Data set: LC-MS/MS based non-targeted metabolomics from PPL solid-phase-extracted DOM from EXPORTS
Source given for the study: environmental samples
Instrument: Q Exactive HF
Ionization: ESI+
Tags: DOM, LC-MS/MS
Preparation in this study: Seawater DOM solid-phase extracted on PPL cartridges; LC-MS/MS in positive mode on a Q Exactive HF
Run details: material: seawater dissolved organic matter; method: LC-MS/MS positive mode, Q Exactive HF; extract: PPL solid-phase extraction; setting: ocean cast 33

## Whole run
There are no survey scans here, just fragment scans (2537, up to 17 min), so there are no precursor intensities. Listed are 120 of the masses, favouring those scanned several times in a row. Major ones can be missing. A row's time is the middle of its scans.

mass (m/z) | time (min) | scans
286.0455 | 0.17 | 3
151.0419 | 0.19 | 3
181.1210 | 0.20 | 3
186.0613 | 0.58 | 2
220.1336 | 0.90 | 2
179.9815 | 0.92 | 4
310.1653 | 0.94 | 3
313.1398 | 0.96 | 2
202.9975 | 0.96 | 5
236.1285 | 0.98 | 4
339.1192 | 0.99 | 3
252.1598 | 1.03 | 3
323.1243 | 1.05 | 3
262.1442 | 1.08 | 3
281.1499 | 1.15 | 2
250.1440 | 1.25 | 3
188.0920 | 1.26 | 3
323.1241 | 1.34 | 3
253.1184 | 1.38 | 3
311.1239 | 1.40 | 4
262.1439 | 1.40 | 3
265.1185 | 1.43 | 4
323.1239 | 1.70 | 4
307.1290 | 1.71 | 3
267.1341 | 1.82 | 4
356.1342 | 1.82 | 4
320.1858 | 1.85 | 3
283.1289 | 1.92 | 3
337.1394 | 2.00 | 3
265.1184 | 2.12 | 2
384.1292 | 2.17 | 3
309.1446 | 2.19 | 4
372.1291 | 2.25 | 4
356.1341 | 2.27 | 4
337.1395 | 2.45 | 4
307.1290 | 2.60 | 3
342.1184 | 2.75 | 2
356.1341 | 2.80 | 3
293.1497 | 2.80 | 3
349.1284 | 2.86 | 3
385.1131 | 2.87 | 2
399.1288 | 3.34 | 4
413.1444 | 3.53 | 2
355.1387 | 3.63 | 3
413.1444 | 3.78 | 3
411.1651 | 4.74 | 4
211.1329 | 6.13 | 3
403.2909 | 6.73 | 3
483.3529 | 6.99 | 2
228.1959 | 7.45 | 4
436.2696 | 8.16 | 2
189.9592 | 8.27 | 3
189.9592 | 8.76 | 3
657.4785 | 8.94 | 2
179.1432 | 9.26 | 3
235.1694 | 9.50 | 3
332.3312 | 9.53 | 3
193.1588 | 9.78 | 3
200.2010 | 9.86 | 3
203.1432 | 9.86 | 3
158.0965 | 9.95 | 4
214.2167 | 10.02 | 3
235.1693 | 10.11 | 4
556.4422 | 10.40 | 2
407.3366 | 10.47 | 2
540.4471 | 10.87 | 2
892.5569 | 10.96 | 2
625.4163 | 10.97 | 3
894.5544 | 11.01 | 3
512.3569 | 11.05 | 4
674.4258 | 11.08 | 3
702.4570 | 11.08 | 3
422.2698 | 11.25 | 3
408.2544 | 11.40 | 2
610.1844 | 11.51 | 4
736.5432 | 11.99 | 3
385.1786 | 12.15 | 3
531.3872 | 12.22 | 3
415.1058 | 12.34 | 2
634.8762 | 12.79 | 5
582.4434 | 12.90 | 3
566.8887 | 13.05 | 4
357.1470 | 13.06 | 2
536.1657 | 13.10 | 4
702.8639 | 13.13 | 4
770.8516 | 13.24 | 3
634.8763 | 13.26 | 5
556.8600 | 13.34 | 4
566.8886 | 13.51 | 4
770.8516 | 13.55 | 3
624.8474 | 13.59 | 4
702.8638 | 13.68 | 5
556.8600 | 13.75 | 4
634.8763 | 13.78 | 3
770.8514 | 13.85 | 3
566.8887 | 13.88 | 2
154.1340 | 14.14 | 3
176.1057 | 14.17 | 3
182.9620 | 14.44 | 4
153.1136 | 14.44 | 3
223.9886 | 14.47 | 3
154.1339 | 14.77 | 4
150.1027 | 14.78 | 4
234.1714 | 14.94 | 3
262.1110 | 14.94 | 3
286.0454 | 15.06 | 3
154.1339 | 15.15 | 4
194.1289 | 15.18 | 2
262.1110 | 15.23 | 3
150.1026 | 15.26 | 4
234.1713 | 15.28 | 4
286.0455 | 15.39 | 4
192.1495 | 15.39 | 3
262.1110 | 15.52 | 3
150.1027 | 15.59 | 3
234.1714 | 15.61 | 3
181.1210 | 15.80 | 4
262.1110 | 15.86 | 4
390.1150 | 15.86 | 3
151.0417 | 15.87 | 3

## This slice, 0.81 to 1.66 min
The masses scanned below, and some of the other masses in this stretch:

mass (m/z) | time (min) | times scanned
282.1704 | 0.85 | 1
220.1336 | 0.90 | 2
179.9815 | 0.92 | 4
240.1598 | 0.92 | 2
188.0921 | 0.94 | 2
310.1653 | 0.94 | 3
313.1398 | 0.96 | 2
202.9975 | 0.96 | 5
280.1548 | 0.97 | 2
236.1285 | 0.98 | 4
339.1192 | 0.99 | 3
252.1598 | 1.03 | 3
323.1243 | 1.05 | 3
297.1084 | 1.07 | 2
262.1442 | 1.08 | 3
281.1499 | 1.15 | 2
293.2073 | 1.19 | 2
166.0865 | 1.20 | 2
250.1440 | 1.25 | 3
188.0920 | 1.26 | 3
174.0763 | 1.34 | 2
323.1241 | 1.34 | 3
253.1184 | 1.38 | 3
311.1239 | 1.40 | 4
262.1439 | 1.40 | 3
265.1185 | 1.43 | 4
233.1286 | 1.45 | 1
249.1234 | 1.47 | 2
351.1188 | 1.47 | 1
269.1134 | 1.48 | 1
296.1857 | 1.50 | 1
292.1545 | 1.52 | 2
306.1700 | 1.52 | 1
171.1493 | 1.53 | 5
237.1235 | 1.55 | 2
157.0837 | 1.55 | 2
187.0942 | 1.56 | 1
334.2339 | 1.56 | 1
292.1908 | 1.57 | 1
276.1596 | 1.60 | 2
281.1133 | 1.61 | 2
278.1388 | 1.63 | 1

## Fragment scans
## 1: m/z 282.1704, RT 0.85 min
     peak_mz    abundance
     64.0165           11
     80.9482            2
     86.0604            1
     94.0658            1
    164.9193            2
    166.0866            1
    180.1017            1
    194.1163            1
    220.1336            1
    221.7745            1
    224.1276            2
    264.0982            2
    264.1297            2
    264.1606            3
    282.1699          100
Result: Ion C15H24NO4+, likely [M+H]+ of C15H23NO4; structure open. (p = 0.91).
Assigned peaks: m/z 282.1699 precursor; m/z 264.1606 C15H22NO3+ (H2O lost); m/z 220.1336 C13H18NO2+ (C2H6O2 lost); m/z 180.1017 C10H14NO2+ (C5H10O2 lost); m/z 166.0866 C9H12NO2+ (C6H12O2 lost); m/z 94.0658 C6H8N+ (C9H16O4 lost); m/z 86.0604 C4H8NO+ (C11H16O3 lost)
Structure candidates for C15H23NO4 [M+H]+, most likely first: ethyl 4-[bis(2-hydroxypropyl)amino]benzoate, CCOC(=O)c1ccc(N(CC(C)O)CC(C)O)cc1 (0.38); none of these (0.62)

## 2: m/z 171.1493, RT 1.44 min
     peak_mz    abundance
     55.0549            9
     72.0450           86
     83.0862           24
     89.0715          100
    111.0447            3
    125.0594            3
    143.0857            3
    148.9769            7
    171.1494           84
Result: Ion C9H19N2O+, likely [M+H]+ of C9H18N2O; structure open. (p = 0.89).
Assigned peaks: m/z 171.1494 precursor; m/z 89.0715 C3H9N2O+ (C6H10 lost); m/z 83.0862 C6H11+ (C3H8N2O lost); m/z 72.0450 C3H6NO+ (C6H13N lost); m/z 55.0549 C4H7+ (C5H12N2O lost)
Structure candidates for C9H18N2O [M+H]+, most likely first: 3-Cyclohexyl-1,1-dimethylurea, CN(C)C(=O)NC1CCCCC1 (0.14); none of these (0.86)

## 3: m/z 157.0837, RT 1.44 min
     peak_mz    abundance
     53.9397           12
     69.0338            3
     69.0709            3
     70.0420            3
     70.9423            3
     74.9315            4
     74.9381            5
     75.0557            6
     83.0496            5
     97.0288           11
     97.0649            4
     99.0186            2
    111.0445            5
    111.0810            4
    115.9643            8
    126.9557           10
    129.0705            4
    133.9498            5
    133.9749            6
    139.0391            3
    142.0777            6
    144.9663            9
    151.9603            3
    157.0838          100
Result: Fragments with one fitting formula: 111.0445 C6H7O2+, 97.0288 C5H5O2+, 83.0496 C5H7O+.

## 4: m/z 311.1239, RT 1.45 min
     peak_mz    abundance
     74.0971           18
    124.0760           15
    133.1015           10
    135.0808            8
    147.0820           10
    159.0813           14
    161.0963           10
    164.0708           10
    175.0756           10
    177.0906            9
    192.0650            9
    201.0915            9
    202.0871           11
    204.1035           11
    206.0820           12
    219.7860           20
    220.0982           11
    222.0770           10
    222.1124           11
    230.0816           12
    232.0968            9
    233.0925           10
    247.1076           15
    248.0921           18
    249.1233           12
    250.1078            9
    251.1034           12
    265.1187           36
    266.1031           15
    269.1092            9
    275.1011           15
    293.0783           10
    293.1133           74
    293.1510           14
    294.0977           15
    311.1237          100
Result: Ion C14H19N2O6+, likely [M+H]+ of C14H18N2O6; structure open. (p = 0.84).
Assigned peaks: m/z 311.1237 precursor; m/z 294.0977 C14H16NO6+ (NH3 lost); m/z 293.1133 C14H17N2O5+ (H2O lost); m/z 266.1031 C13H16NO5+ (CH3NO lost); m/z 265.1187 C13H17N2O4+ (CH2O2 lost); m/z 251.1034 C12H15N2O4+ (C2H4O2 lost); m/z 250.1078 C13H16NO4+ (CH3NO2 lost); m/z 249.1233 C13H17N2O3+ (CH2O3 lost); m/z 248.0921 C13H14NO4+ (CH5NO2 lost); m/z 247.1076 C13H15N2O3+ (CH2O2 + H2O lost); m/z 233.0925 C12H13N2O3+ (C2H6O3 lost); m/z 232.0968 C13H14NO3+ (CH5NO3 lost); m/z 230.0816 C13H12NO3+; m/z 222.1124 C12H16NO3+ (C2H3NO3 lost); m/z 222.0770 C11H12NO4+ (C3H7NO2 lost); m/z 220.0982 C12H14NO3+ (C2H5NO3 lost); m/z 206.0820 C11H12NO3+ (C3H7NO3 lost); m/z 204.1035 C12H14NO2+ (C2H5NO4 lost); m/z 202.0871 C12H12NO2+ (C2H7NO4 lost); m/z 201.0915 C13H13O2+ (CH6N2O4 lost); m/z 177.0906 C11H13O2+ (C3H6N2O4 lost); m/z 175.0756 C11H11O2+ (C3H8N2O4 lost); m/z 164.0708 C9H10NO2+ (C5H9NO4 lost); m/z 161.0963 C11H13O+ (C3H6N2O5 lost); m/z 159.0813 C11H11O+ (C3H8N2O5 lost); m/z 135.0808 C9H11O+ (C5H8N2O5 lost); m/z 133.1015 C10H13+ (C4H6N2O6 lost); m/z 124.0760 C7H10NO+ (C7H9NO5 lost); m/z 74.0971 C4H12N+

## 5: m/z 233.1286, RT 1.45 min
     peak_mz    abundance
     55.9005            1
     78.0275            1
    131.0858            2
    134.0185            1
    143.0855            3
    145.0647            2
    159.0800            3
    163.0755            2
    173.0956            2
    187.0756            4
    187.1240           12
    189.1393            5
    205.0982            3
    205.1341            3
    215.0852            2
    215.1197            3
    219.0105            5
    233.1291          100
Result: Ion C13H17N2O2+, likely [M+H]+ of C13H16N2O2; structure open. (p = 0.71).
Assigned peaks: m/z 233.1291 precursor; m/z 205.1341 C12H17N2O+ (CO lost); m/z 205.0982 C11H13N2O2+ (C2H4 lost); m/z 189.1393 C12H17N2+ (CO2 lost); m/z 187.1240 C12H15N2+ (CH2O2 lost); m/z 187.0756 C12H11O2+ (CH6N2 lost); m/z 163.0755 C10H11O2+ (C3H6N2 lost); m/z 159.0800 C11H11O+ (C2H6N2O lost); m/z 145.0647 C10H9O+ (C3H8N2O lost); m/z 143.0855 C11H11+ (C2H6N2O2 lost); m/z 131.0858 C10H11+ (C3H6N2O2 lost)

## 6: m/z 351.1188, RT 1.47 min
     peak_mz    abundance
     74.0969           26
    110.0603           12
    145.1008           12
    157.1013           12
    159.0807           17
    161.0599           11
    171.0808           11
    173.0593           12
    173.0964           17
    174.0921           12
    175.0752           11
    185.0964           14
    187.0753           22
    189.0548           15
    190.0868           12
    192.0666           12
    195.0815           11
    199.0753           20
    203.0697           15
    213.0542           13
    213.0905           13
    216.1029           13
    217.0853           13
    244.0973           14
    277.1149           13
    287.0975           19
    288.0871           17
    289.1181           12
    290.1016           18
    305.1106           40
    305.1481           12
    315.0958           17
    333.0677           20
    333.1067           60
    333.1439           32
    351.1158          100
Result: Fragments with one fitting formula: 159.0807 C11H11O+, 157.1013 C12H13+, 110.0603 C6H8NO+, 74.0969 C4H12N+.

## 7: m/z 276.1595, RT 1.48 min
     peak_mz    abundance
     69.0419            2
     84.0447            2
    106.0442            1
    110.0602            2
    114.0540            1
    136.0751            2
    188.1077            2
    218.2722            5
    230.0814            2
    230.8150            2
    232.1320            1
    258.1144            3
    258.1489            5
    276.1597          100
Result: Best ion formula, uncertain: C16H22NO3+.

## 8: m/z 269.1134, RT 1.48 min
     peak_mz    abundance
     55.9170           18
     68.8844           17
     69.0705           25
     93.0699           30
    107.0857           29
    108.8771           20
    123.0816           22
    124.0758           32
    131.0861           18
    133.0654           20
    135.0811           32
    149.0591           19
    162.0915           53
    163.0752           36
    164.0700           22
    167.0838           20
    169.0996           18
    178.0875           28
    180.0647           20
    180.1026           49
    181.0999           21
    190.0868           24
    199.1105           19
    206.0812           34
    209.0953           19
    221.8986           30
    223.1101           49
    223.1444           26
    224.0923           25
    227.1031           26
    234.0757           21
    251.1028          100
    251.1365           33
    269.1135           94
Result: Ion C12H17N2O5+, likely [M+H]+ of C12H16N2O5; structure open. (p = 0.76).
Assigned peaks: m/z 269.1135 precursor; m/z 251.1028 C12H15N2O4+ (H2O lost); m/z 227.1031 C10H15N2O4+ (C2H2O lost); m/z 224.0923 C11H14NO4+ (CH3NO lost); m/z 206.0812 C11H12NO3+ (CH5NO2 lost); m/z 190.0868 C11H12NO2+ (CH5NO3 lost); m/z 180.1026 C10H14NO2+ (C2H3NO3 lost); m/z 178.0875 C10H12NO2+ (C2H5NO3 lost); m/z 163.0752 C10H11O2+ (C2H6N2O3 lost); m/z 162.0915 C10H12NO+ (C2H5NO4 lost); m/z 135.0811 C9H11O+ (C3H6N2O4 lost); m/z 133.0654 C9H9O+ (C3H8N2O4 lost); m/z 131.0861 C10H11+ (C2H6N2O5 lost); m/z 124.0758 C7H10NO+ (C5H7NO4 lost); m/z 123.0816 C8H11O+ (C4H6N2O4 lost); m/z 107.0857 C8H11+ (C4H6N2O5 lost); m/z 93.0699 C7H9+ (C5H8N2O5 lost); m/z 69.0705 C5H9+
Structure candidates for C12H16N2O5 [M+H]+, most likely first: C=CCC1(CCCCC(=O)O)C(=O)NC(=O)NC1=O (0.26); C=CCC1(C(C)CCC(=O)O)C(=O)NC(=O)NC1=O (0.23); none of these (0.51)

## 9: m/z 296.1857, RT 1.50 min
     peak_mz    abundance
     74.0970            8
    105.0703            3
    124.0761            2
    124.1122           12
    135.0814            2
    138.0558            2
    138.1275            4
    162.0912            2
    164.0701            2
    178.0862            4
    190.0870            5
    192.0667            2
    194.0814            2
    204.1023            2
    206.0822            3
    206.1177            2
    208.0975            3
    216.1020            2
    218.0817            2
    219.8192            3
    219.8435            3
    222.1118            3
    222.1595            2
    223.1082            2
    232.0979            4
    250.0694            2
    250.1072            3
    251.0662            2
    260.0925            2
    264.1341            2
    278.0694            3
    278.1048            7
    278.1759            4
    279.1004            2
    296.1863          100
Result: Best ion formula, uncertain: C16H26NO4+.

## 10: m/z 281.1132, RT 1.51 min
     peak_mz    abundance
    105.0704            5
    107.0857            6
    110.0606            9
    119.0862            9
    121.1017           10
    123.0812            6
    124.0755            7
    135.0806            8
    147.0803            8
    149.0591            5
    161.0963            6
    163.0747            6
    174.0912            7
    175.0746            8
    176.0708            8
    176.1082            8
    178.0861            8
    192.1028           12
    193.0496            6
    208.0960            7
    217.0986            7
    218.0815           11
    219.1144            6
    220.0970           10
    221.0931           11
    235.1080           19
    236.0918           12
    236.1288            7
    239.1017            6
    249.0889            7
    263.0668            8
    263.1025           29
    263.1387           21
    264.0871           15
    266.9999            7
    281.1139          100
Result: The ion is C13H17N2O5+. (p = 0.99).
Assigned peaks: m/z 281.1139 precursor; m/z 264.0871 C13H14NO5+ (NH3 lost); m/z 236.0918 C12H14NO4+ (CH3NO lost); m/z 235.1080 C12H15N2O3+ (CH2O2 lost); m/z 221.0931 C11H13N2O3+ (C2H4O2 lost); m/z 220.0970 C12H14NO3+ (CH3NO2 lost); m/z 219.1144 C12H15N2O2+ (CH2O3 lost); m/z 218.0815 C12H12NO3+ (CH5NO2 lost); m/z 217.0986 C12H13N2O2+ (CH2O2 + H2O lost); m/z 193.0496 C10H9O4+ (C3H8N2O lost); m/z 192.1028 C11H14NO2+ (C2H3NO3 lost); m/z 178.0861 C10H12NO2+ (C3H5NO3 lost); m/z 176.1082 C11H14NO+ (C2H3NO4 lost); m/z 176.0708 C10H10NO2+ (C3H7NO3 lost); m/z 174.0912 C11H12NO+ (C2H5NO4 lost); m/z 161.0963 C11H13O+ (C2H4N2O4 lost); m/z 147.0803 C10H11O+ (C3H6N2O4 lost); m/z 135.0806 C9H11O+ (C4H6N2O4 lost); m/z 124.0755 C7H10NO+ (C6H7NO4 lost); m/z 123.0812 C8H11O+ (C5H6N2O4 lost); m/z 121.1017 C9H13+ (C4H4N2O5 lost); m/z 119.0862 C9H11+ (C4H6N2O5 lost); m/z 110.0606 C6H8NO+ (C7H9NO4 lost); m/z 107.0857 C8H11+ (C5H6N2O5 lost); m/z 105.0704 C8H9+ (C5H8N2O5 lost)

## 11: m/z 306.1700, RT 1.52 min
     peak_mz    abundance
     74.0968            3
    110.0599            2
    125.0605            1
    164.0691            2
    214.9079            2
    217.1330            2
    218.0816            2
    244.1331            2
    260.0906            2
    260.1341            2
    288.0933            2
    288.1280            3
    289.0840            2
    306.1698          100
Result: Best ion formula, uncertain: C17H24NO4+. This scan alone may not settle the call.

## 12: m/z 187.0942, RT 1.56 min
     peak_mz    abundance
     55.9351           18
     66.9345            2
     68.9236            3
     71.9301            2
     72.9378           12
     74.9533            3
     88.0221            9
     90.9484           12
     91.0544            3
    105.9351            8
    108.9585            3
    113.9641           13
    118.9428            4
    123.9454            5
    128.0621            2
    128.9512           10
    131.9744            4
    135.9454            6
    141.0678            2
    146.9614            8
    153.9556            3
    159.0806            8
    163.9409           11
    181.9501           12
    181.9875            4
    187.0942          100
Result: No annotation.

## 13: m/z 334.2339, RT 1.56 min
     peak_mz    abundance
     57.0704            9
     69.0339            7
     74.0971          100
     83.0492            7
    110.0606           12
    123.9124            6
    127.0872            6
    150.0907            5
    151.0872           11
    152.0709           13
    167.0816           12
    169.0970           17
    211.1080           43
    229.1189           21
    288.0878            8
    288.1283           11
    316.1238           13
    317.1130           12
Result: Ranked ion formulas (unconfirmed): C15H32N3O5+ 0.26. Fragments with one fitting formula: 127.0872 C6H11N2O+, 110.0606 C6H8NO+, 83.0492 C5H7O+, 74.0971 C4H12N+, 69.0339 C4H5O+, 57.0704 C4H9+.

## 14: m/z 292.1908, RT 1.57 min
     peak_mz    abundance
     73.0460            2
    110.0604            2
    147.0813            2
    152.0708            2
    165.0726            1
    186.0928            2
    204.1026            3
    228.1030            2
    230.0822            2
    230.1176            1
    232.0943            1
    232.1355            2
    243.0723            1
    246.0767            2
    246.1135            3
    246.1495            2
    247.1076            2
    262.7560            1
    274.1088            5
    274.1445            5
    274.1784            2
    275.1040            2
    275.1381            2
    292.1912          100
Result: Ion C17H26NO3+, likely [M+H]+ of C17H25NO3; structure open.

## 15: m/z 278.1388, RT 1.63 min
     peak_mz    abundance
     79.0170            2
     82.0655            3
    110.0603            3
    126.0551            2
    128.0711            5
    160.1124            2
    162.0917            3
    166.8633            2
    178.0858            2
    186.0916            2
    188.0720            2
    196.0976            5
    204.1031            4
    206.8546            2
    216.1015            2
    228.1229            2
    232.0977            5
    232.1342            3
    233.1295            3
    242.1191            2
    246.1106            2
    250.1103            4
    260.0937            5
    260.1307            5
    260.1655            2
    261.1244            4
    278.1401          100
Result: Ion C15H20NO4+, likely [M+H]+ of C15H19NO4; structure open. (p = 0.88).
Assigned peaks: m/z 278.1401 precursor; m/z 242.1191 C15H16NO2+ (2 H2O lost); m/z 232.1342 C14H18NO2+ (CH2O2 lost); m/z 232.0977 C13H14NO3+ (C2H6O lost); m/z 228.1229 C11H18NO4+ (C4H2 lost); m/z 204.1031 C12H14NO2+ (C3H6O2 lost); m/z 196.0976 C10H14NO3+ (C5H6O lost); m/z 188.0720 C11H10NO2+ (C4H10O2 lost); m/z 186.0916 C12H12NO+ (C3H8O3 lost); m/z 162.0917 C10H12NO+ (C5H8O3 lost); m/z 160.1124 C11H14N+ (C4H6O4 lost); m/z 128.0711 C6H10NO2+ (C9H10O2 lost); m/z 126.0551 C6H8NO2+ (C9H12O2 lost); m/z 110.0603 C6H8NO+ (C9H12O3 lost); m/z 82.0655 C5H8N+ (C10H12O4 lost)

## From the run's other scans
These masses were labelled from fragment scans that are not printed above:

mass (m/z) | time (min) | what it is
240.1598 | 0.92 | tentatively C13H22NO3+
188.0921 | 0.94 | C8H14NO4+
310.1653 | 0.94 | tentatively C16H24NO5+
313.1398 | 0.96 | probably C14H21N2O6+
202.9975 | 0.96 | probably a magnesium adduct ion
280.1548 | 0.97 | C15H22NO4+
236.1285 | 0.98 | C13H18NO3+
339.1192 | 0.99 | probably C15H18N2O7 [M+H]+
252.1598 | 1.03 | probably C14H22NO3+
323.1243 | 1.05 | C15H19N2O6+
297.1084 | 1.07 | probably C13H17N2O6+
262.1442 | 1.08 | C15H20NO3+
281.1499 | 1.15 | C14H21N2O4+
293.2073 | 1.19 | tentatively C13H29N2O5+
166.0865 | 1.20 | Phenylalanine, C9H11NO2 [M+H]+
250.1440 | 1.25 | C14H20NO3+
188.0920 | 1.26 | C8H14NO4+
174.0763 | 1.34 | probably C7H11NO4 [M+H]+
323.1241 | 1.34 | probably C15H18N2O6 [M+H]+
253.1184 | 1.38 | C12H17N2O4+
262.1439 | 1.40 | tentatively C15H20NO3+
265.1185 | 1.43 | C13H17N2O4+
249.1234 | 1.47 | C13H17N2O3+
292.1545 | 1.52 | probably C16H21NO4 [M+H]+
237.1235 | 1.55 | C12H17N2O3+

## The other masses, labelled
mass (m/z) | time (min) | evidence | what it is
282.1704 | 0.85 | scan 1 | probably C15H23NO4 [M+H]+
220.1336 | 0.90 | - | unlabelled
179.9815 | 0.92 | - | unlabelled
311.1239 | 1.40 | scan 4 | probably C14H18N2O6 [M+H]+
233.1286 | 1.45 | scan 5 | probably C13H16N2O2 [M+H]+
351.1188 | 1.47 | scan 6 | unlabelled
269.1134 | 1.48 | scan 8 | probably C12H16N2O5 [M+H]+
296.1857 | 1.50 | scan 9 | tentatively C16H26NO4+
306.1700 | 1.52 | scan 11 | tentatively C17H24NO4+
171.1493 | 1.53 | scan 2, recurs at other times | probably C9H18N2O [M+H]+ (perhaps background, or a peak's tail)
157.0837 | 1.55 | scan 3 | unlabelled
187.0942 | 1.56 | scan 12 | unlabelled
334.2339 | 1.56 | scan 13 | unlabelled
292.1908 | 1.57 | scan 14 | probably C17H25NO3 [M+H]+
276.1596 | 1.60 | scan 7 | tentatively C16H22NO3+
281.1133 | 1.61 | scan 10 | C13H17N2O5+
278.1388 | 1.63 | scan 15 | probably C15H19NO4 [M+H]+